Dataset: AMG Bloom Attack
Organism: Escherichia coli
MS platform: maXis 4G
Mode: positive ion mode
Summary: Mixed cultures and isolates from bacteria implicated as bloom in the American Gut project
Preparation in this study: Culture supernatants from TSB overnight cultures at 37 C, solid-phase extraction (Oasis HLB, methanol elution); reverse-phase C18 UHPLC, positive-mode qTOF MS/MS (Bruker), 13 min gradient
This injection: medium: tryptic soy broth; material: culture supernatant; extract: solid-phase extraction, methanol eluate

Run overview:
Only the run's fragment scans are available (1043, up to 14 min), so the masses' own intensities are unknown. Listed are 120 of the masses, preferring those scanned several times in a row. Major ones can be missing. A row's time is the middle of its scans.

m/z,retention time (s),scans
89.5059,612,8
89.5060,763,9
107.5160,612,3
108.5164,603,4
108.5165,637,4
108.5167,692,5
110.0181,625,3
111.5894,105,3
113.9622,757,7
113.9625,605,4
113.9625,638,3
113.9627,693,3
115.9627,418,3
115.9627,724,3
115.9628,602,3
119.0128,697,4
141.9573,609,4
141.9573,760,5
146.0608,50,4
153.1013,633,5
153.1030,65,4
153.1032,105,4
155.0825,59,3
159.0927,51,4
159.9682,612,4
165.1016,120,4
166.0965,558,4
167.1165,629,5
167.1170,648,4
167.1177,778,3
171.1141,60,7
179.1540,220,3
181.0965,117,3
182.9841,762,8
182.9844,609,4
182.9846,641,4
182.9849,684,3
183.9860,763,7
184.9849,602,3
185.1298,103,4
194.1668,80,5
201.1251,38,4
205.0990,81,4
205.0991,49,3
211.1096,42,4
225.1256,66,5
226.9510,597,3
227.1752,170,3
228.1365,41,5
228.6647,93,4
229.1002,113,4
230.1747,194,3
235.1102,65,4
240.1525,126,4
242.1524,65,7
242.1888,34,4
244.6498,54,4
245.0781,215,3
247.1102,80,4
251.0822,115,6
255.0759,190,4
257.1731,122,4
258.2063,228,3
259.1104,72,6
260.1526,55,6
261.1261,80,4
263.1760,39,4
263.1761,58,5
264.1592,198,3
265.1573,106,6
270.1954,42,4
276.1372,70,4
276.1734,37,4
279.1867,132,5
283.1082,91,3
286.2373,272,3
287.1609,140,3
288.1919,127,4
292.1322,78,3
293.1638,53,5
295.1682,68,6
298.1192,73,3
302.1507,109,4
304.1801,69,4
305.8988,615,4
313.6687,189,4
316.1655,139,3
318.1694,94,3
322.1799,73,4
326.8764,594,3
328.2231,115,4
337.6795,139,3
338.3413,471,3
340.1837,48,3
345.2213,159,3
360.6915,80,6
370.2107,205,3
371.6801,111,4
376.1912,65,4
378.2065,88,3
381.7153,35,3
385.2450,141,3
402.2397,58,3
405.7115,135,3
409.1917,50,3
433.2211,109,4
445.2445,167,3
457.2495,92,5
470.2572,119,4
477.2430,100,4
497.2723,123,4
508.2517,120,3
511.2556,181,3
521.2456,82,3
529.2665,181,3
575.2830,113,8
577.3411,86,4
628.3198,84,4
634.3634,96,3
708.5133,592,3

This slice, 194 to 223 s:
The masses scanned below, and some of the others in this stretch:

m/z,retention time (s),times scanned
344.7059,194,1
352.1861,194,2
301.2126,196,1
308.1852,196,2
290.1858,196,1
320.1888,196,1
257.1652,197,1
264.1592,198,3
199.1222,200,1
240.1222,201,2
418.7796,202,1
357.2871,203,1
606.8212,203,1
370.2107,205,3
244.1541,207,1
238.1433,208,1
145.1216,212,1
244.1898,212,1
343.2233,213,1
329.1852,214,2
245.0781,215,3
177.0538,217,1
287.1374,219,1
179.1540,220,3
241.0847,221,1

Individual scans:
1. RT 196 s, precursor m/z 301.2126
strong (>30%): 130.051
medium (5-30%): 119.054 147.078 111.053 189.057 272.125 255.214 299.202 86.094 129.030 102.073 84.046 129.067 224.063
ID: The ion is C15H29N2O4+. This scan alone may not settle the call.

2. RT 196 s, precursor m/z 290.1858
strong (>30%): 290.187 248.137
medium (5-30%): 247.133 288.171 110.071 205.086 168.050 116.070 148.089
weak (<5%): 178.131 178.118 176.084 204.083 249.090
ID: Ion formula probably C16H24N3O2+. This scan alone may not settle the call. Estimated probability 0.72.
Peak assignments: m/z 110.071 C5H8N3+; m/z 116.070 C5H10NO2+; m/z 248.137 C13H18N3O2+ loss of C3H6; m/z 290.187 precursor

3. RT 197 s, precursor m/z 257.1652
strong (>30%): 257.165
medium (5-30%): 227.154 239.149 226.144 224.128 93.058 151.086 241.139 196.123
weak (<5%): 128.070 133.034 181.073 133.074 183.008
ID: Ion formula probably C16H21N2O+.

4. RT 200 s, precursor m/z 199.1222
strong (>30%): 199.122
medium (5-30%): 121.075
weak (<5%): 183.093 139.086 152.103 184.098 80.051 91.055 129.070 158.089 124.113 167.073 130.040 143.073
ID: Ion formula probably C13H15N2+.

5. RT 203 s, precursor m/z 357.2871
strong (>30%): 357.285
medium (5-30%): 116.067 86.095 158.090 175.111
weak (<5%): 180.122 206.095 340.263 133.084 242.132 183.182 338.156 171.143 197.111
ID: Ion formula probably C18H37N4O3+. This scan alone may not settle the call.

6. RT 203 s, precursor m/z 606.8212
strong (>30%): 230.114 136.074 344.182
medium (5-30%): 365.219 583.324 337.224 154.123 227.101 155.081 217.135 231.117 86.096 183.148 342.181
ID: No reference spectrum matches. No confident formula. Low-mass fragments fit 86.096 C5H12N+.

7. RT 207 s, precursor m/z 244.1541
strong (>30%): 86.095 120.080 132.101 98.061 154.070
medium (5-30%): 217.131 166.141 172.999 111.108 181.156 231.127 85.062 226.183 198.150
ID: Ion formula probably C12H22NO4+.

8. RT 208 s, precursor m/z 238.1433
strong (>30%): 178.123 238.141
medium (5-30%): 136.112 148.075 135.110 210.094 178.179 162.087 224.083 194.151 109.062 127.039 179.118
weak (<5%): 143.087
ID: C13H20NO3+; most likely C13H19NO3 as [M+H]+. No structure assigned. This scan alone may not settle the call. Estimated probability 0.79.
Peak assignments: m/z 127.039 C6H7O3+; m/z 136.112 C9H14N+; m/z 148.075 C9H10NO+ loss of C4H10O2; m/z 178.123 C11H16NO+ loss of C2H4O2; m/z 238.141 precursor

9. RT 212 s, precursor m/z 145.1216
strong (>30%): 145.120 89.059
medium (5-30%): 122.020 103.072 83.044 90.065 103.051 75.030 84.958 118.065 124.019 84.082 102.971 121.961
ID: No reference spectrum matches. No confident formula. Losses from the precursor: C4H8 to 89.059. Low-mass fragments fit 89.059 C4H9O2+, 84.082 C5H10N+. Possible markers: 89.059 (polyethylene glycol unit).

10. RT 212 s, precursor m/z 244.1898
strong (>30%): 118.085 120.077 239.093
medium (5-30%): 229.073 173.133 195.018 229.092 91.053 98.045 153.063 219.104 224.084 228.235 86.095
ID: Ion formula probably C13H26NO3+. Much of the strong signal is not assigned to this ion.

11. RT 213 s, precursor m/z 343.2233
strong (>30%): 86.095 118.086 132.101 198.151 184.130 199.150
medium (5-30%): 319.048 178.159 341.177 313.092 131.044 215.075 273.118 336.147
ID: Ion formula probably C17H31N2O5+.

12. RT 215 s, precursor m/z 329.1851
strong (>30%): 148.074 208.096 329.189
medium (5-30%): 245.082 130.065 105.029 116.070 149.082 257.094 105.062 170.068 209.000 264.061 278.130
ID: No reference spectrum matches. Formula candidates: C19H25N2O3+, score 0.42. Low-mass fragments fit 130.065 C9H8N+, 116.070 C5H10NO2+.

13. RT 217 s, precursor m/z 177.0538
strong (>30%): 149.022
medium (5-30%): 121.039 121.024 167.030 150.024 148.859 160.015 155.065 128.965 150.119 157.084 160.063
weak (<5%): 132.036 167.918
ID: The ion is C10H9O3+. This scan alone may not settle the call. Estimated probability 0.98.
Peak assignments: m/z 149.022 C8H5O3+ loss of C2H4
Chance of each structure for C10H10O4 [M+H-H2O]+: Monoethyl phthalate, CCOC(=O)c1ccccc1C(=O)O, p=0.32; other, p=0.68

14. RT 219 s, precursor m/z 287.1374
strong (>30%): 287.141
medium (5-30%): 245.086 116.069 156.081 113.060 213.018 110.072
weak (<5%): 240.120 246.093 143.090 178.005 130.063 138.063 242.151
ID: Ion formula probably C16H19N2O3+. This scan alone may not settle the call.

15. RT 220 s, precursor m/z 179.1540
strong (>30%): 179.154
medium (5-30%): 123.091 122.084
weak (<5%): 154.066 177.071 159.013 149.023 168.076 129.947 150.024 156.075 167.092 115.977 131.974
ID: C11H19N2+; most likely C11H18N2 as [M+H]+. No structure assigned. Estimated probability 0.87.
Peak assignments: m/z 123.091 C7H11N2+ loss of C4H8; m/z 179.154 precursor
Chance of each structure for C11H18N2 [M+H]+: Cc1cnc(C)c(CCC(C)C)n1, p=0.20; 3,5-dimethyl-2-(3-methylbutyl)pyrazine, Cc1cnc(CCC(C)C)c(C)n1, p=0.04; 5-Isopentyl-2,3-dimethylpyrazine, Cc1ncc(CCC(C)C)nc1C, p=0.03; other, p=0.73

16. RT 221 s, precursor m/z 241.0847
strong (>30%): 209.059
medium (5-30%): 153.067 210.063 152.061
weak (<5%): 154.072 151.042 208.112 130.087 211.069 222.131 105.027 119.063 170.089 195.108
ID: C15H13O3+; most likely C15H12O3 as [M+H]+. No structure assigned. This scan alone may not settle the call. Estimated probability 0.92.
Peak assignments: m/z 209.059 C14H9O2+ loss of CH4O
Chance of each structure for C15H12O3 [M+H]+: Methyl 2-benzoylbenzoate, COC(=O)c1ccccc1C(=O)c1ccccc1, p=0.35; other, p=0.65

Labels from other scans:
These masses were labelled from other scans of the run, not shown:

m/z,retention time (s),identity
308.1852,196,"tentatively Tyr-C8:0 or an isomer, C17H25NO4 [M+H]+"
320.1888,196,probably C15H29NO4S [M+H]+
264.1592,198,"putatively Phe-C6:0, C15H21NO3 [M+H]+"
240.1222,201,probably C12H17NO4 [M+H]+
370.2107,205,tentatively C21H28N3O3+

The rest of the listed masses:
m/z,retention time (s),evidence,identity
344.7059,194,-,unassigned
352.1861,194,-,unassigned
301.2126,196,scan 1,probably C15H29N2O4+
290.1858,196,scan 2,tentatively C16H24N3O2+
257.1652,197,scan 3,tentatively C16H21N2O+
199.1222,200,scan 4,tentatively C13H15N2+
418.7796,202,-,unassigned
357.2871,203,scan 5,tentatively C18H37N4O3+
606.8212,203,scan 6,unassigned
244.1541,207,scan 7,tentatively C12H22NO4+
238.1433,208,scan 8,probably C13H19NO3 [M+H]+
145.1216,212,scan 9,unassigned
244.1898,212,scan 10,tentatively C13H26NO3+ (the spectrum may be mixed)
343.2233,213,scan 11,tentatively C17H31N2O5+
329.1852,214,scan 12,unassigned
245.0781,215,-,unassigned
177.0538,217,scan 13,probably C10H9O3+
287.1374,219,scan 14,tentatively C16H19N2O3+
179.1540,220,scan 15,probably C11H18N2 [M+H]+
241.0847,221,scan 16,probably C15H12O3 [M+H]+